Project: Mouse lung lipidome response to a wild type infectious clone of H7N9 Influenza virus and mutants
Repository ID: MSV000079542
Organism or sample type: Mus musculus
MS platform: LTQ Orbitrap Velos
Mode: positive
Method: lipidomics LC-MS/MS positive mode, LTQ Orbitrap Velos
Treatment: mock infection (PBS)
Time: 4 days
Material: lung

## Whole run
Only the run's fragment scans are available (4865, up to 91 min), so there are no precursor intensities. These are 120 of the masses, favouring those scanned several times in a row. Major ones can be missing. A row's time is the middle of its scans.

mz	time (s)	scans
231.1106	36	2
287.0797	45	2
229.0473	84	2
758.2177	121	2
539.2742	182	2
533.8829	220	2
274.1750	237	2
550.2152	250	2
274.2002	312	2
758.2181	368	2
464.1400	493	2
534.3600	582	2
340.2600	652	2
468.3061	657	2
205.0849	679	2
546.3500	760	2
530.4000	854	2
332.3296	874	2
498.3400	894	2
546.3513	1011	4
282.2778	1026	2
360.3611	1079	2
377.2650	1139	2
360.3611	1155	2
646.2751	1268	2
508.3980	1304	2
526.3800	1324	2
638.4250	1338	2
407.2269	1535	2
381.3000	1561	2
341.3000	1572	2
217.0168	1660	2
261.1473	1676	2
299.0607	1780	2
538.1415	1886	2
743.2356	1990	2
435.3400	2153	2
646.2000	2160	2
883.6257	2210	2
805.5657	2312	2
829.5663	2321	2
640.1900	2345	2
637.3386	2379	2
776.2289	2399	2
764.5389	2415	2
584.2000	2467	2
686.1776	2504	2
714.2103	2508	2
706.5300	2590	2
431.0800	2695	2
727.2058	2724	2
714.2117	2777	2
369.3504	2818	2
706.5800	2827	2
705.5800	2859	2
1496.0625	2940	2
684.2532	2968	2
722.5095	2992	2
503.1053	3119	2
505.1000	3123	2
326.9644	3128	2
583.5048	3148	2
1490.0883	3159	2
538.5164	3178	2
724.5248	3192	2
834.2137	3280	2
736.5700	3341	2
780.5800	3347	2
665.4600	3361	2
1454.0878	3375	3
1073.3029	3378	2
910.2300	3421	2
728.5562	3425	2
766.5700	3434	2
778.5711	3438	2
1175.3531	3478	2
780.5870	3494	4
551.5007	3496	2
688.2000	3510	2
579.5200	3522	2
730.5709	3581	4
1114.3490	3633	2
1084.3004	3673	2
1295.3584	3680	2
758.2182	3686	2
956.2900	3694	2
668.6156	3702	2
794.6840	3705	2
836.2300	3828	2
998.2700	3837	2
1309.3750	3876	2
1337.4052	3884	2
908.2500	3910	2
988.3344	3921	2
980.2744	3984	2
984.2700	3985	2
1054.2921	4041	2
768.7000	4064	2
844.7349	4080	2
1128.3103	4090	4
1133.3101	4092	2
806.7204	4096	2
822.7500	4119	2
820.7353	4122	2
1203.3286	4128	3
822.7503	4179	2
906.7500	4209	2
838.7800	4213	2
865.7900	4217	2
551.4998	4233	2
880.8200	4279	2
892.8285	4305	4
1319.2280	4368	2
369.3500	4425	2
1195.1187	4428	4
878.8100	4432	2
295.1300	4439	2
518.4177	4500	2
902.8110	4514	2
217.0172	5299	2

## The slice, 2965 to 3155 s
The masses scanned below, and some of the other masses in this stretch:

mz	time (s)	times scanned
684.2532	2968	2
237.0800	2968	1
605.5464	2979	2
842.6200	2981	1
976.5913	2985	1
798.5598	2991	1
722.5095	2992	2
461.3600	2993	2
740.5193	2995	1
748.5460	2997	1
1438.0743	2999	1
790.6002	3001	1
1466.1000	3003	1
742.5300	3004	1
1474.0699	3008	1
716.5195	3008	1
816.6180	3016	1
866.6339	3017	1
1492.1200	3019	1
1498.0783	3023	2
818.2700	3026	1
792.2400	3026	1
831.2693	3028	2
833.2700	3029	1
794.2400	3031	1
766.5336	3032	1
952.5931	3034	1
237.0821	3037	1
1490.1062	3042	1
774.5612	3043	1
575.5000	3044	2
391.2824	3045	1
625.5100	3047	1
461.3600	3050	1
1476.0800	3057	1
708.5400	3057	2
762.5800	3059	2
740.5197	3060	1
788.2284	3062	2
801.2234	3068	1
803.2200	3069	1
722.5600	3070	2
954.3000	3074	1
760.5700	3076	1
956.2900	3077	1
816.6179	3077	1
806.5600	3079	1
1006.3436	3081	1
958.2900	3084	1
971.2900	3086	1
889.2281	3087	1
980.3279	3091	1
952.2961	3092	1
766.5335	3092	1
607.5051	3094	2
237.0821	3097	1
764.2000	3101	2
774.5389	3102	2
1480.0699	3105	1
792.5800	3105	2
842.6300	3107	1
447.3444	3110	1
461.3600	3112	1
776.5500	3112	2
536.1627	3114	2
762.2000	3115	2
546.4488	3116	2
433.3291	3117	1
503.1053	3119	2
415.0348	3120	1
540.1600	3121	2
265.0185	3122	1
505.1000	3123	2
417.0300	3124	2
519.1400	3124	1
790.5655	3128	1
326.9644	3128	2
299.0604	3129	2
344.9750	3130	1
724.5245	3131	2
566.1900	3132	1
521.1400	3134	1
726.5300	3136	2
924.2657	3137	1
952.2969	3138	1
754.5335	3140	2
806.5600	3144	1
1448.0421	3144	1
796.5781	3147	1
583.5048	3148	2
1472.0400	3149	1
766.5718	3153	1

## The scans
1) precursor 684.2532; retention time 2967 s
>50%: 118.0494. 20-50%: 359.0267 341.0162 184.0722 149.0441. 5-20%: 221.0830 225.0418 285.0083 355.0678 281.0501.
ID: Reads as siloxane background ion. Estimated probability 0.95.

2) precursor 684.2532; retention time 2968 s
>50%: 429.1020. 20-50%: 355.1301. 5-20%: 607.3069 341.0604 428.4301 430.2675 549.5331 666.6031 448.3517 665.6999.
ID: Reads as siloxane background ion. This scan alone may not settle the call. Estimated probability 0.93.

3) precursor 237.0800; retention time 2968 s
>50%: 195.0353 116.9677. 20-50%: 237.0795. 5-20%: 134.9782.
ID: Reads as inorganic or metal-containing ion. Estimated probability 0.93.

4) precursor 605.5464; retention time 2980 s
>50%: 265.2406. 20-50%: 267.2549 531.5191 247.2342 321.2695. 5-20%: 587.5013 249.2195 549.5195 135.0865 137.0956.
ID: Composition C39H73O4+; not identified further. This scan alone may not settle the call.

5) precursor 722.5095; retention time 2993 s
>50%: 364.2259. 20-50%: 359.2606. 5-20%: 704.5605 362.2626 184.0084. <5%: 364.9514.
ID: Ion formula probably C41H73NO7P+. Estimated probability 0.61.
Peak formulas, by exact mass: 359.2606 = C26H33N+•; 364.2259 = C24H30NO2+

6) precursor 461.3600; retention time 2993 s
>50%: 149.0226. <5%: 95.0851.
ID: Ion formula probably C29H49O4+. Estimated probability 0.80. Class: Benzene and substituted derivatives.
Ranked candidates for C29H48O4 [M+H]+: 1-O-decyl 2-O-undecyl benzene-1,2-dicarboxylate, CCCCCCCCCCCOC(=O)c1ccccc1C(=O)OCCCCCCCCCC: 16%; 1-O-decyl 2-O-(9-methyldecyl) benzene-1,2-dicarboxylate, CCCCCCCCCCOC(=O)c1ccccc1C(=O)OCCCCCCCCC(C)C: 7%; 1-O-hexadecyl 2-O-(3-methylbutyl) benzene-1,2-dicarboxylate, CCCCCCCCCCCCCCCCOC(=O)c1ccccc1C(=O)OCCC(C)C: 5%; CCCCCCCCCCCCCCOC(=O)c1ccccc1C(=O)OC(C)CCC(C)C: 5%; 2-O-(8-methylnonyl) 1-O-undecyl benzene-1,2-dicarboxylate, CCCCCCCCCCCOC(=O)c1ccccc1C(=O)OCCCCCCCC(C)C: 4%; none of these: 63%
Peak formulas, by exact mass: 149.0226 = C8H5O3+

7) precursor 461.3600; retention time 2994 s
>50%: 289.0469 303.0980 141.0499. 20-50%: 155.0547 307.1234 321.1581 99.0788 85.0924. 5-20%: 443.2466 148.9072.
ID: Ion formula probably C29H49O4+. This scan alone may not settle the call. Some main peaks are unassigned, so the spectrum may be mixed.

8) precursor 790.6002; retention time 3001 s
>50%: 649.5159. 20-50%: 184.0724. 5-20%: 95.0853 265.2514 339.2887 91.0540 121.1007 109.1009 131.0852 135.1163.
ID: By mass alone: 135.1163 C10H15+, 131.0852 C10H11+, 121.1007 C9H13+, 109.1009 C8H13+, 95.0853 C7H11+, 91.0540 C7H7+.

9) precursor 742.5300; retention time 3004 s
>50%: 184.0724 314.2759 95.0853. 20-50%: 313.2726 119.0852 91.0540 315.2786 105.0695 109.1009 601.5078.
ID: By mass alone: 119.0852 C9H11+, 109.1009 C8H13+, 105.0695 C8H9+, 95.0853 C7H11+, 91.0540 C7H7+. Commonly read as 91.0540 (benzyl or tropylium), though other structures fit.

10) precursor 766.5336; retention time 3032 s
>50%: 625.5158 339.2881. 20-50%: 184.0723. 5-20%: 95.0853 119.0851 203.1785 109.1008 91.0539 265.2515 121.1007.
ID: Composition C43H77NO8P+; not identified further. Estimated probability 1.00. Class: Glycerophospholipids.
Peak formulas, by exact mass: 91.0539 = C7H7+; 95.0853 = C7H11+; 109.1008 = C8H13+; 119.0851 = C9H11+; 121.1007 = C9H13+; 184.0723 = C5H15NO4P+; 203.1785 = C15H23+; 265.2515 = C18H33O+; 339.2881 = C21H39O3+

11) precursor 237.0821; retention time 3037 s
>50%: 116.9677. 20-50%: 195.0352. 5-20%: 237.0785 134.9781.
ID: Reads as inorganic or metal-containing ion. Estimated probability 0.93.

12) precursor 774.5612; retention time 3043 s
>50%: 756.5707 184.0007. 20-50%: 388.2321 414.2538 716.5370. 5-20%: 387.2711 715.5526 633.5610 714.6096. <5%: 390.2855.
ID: Ion formula probably C42H81NO9P+.

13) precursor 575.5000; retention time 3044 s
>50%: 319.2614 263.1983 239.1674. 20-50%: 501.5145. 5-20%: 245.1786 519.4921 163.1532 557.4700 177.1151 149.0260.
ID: Ion formula probably C37H67O4+.

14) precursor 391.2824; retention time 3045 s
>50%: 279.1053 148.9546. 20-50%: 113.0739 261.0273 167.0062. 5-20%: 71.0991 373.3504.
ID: Ion formula probably C24H39O4+. This scan alone may not settle the call. Some main peaks are unassigned, so the spectrum may be mixed.

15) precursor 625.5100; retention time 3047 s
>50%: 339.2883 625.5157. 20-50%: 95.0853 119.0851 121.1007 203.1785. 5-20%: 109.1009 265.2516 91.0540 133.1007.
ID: By mass alone: 133.1007 C10H13+, 121.1007 C9H13+, 119.0851 C9H11+, 109.1009 C8H13+, 95.0853 C7H11+, 91.0540 C7H7+. Commonly read as 91.0540 (benzyl or tropylium), though other structures fit. Candidate ion formulas, none certain: C36H69N2O6+, score 0.12.

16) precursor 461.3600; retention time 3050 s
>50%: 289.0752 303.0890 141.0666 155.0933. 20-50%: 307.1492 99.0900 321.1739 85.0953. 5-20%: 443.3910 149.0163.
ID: Ion formula probably C29H49O4+. This scan alone may not settle the call. Some main peaks are unassigned, so the spectrum may be mixed.

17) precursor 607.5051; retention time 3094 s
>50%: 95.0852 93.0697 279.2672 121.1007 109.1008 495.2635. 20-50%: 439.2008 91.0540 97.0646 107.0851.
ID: Ion formula probably C41H67O3+.
Peak formulas, by exact mass: 91.0540 = C7H7+; 93.0697 = C7H9+; 95.0852 = C7H11+; 97.0646 = C6H9O+; 107.0851 = C8H11+; 109.1008 = C8H13+; 121.1007 = C9H13+; 279.2672 = C19H35O+

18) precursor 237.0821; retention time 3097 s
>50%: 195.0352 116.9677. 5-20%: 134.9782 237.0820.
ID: Reads as inorganic or metal-containing ion. Estimated probability 0.93.

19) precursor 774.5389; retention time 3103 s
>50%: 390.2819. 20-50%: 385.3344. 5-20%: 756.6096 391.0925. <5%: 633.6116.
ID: Composition C45H77NO7P+; not identified further. This scan alone may not settle the call.

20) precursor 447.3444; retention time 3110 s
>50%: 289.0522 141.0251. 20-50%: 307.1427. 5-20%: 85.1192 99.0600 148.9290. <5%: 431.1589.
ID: Ion formula probably C28H47O4+. This scan alone may not settle the call. Some main peaks are unassigned, so the spectrum may be mixed.

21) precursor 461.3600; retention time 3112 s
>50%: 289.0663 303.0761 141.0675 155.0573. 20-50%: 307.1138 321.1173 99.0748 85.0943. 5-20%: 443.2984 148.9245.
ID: Ion formula probably C29H49O4+. This scan alone may not settle the call. Some main peaks are unassigned, so the spectrum may be mixed.

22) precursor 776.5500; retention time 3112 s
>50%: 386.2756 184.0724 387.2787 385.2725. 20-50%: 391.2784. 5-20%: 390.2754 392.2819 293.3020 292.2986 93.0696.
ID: By mass alone: 93.0696 C7H9+.

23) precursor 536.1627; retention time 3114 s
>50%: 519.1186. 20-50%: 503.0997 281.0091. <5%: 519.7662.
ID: Reads as siloxane background ion. This scan alone may not settle the call. Estimated probability 0.93.

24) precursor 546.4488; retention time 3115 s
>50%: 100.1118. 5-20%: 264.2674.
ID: Ion formula probably C34H60NO4+. Estimated probability 0.64.
Peak formulas, by exact mass: 100.1118 = C6H14N+; 264.2674 = C18H34N+

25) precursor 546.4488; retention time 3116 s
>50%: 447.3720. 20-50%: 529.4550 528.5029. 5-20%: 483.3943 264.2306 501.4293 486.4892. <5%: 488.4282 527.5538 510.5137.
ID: Ion formula probably C34H60NO4+. This scan alone may not settle the call.

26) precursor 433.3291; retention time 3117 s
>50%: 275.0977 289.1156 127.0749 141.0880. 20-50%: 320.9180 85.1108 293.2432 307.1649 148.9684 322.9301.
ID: Ion formula probably C27H45O4+. Some main peaks are unassigned, so the spectrum may be mixed.

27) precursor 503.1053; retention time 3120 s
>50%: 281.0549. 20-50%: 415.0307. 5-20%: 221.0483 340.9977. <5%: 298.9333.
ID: Reads as siloxane background ion. This scan alone may not settle the call. Estimated probability 0.93.

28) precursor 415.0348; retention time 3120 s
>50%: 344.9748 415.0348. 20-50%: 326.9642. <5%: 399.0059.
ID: Reads as inorganic or metal-containing ion. Estimated probability 0.80.

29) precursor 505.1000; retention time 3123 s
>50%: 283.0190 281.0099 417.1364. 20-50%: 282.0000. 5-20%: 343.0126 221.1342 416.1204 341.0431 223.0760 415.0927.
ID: Reads as siloxane background ion. This scan alone may not settle the call. Estimated probability 0.93.

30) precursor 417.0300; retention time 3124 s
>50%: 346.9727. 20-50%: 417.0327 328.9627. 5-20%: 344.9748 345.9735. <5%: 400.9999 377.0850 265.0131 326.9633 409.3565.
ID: Reads as inorganic or metal-containing ion. Estimated probability 0.80.

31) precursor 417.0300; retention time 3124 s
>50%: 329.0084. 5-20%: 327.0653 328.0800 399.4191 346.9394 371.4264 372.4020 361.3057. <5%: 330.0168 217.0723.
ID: Reads as inorganic or metal-containing ion. This scan alone may not settle the call. Estimated probability 0.78.

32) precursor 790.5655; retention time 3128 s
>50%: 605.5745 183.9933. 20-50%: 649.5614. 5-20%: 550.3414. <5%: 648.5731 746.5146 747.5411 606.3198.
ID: Ion formula probably C44H82NNaO7P+. This ion alone may not settle the call. Estimated probability 0.62.

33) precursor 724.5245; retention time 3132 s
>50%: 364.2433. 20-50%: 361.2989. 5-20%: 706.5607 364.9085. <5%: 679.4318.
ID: Ion formula probably C41H75NO7P+. This scan alone may not settle the call.

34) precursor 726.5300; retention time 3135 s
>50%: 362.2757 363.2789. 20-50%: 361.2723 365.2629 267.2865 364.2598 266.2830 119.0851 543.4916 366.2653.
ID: Composition C41H75NO7P+; not identified further. Estimated probability 0.94. Class: Glycerophospholipids. The selected precursor is its M+2 isotope peak.

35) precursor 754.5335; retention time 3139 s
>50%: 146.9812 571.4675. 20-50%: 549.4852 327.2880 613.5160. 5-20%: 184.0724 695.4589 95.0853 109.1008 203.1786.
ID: Composition C42H77NO8P+; not identified further.

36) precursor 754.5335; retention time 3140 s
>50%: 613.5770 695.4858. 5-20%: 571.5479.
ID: Ion formula probably C42H77NO8P+.
Peak formulas, by exact mass: 695.4858 = C39H70NO7P+•

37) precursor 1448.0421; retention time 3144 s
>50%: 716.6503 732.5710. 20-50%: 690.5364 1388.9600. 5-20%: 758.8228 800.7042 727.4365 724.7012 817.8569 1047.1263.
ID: Ion formula probably C82H149N2O14P2+. This ion alone may not settle the call. Some main peaks are unassigned, so the spectrum may be mixed.

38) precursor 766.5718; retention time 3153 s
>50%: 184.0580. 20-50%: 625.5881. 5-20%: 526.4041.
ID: Ion formula probably C44H81NO7P+. This scan alone may not settle the call.

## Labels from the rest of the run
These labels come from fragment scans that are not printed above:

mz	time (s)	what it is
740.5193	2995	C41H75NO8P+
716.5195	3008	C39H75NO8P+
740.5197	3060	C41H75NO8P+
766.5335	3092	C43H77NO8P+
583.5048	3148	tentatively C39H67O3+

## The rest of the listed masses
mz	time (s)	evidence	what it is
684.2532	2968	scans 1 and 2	probably a siloxane background ion
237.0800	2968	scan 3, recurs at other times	probably an inorganic or metal-containing ion (perhaps background, or a peak's tail)
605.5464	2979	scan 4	probably C39H73O4+
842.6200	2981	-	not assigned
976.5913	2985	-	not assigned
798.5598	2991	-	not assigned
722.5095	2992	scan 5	tentatively C41H73NO7P+
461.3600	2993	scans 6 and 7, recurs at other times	tentatively C29H49O4+ (perhaps background, or a peak's tail)
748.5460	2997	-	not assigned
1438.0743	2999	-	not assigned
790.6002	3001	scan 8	not assigned
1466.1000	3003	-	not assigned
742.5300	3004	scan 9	not assigned
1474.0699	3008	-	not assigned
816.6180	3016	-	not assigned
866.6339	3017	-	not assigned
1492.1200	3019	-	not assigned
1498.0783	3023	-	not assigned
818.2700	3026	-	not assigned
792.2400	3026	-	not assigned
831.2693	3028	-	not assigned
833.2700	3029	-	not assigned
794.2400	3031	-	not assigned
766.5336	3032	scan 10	C43H77NO8P+
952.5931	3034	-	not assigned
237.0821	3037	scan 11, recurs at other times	probably an inorganic or metal-containing ion (perhaps background, or a peak's tail)
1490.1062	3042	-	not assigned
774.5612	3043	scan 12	tentatively C42H81NO9P+
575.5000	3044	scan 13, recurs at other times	tentatively C37H67O4+ (perhaps background, or a peak's tail)
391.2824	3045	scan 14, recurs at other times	tentatively C24H39O4+ (the spectrum may be mixed) (perhaps background, or a peak's tail)
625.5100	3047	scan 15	not assigned
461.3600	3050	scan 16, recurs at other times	tentatively C29H49O4+ (the spectrum may be mixed) (perhaps background, or a peak's tail)
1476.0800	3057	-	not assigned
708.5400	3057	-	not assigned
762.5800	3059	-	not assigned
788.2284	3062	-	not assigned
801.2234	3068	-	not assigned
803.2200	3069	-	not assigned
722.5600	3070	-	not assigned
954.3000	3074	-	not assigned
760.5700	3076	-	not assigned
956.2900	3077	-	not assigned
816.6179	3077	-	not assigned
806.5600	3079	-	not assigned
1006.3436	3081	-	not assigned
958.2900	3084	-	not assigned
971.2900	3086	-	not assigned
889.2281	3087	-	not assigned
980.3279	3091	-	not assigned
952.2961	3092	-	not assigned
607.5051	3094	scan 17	tentatively C41H67O3+
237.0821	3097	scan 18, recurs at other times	probably an inorganic or metal-containing ion (perhaps background, or a peak's tail)
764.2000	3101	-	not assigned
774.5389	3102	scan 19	probably C45H77NO7P+
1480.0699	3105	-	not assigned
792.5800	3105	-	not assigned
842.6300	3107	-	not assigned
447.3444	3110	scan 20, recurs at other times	tentatively C28H47O4+ (the spectrum may be mixed) (perhaps background, or a peak's tail)
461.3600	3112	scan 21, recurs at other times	tentatively C29H49O4+ (the spectrum may be mixed) (perhaps background, or a peak's tail)
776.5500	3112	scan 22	not assigned
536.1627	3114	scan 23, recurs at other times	probably a siloxane background ion (perhaps background, or a peak's tail)
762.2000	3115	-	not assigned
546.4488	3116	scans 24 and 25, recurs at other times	tentatively C34H60NO4+ (perhaps background, or a peak's tail)
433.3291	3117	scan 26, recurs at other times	tentatively C27H45O4+ (the spectrum may be mixed) (perhaps background, or a peak's tail)
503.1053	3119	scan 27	probably a siloxane background ion
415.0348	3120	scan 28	probably an inorganic or metal-containing ion
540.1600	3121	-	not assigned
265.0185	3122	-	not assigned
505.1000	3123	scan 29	probably a siloxane background ion
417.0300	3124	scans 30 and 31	probably an inorganic or metal-containing ion
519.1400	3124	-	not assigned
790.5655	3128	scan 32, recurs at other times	tentatively C44H82NNaO7P+ (perhaps background, or a peak's tail)
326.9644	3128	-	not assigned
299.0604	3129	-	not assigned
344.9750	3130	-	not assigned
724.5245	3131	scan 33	tentatively C41H75NO7P+
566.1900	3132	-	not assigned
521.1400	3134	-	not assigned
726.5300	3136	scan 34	perhaps an isotope peak of C41H75NO7P+
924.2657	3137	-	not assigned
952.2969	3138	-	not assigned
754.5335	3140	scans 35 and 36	probably C42H77NO8P+
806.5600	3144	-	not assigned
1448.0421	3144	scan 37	tentatively C82H149N2O14P2+ (the spectrum may be mixed)
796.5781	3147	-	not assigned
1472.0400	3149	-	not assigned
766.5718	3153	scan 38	tentatively C44H81NO7P+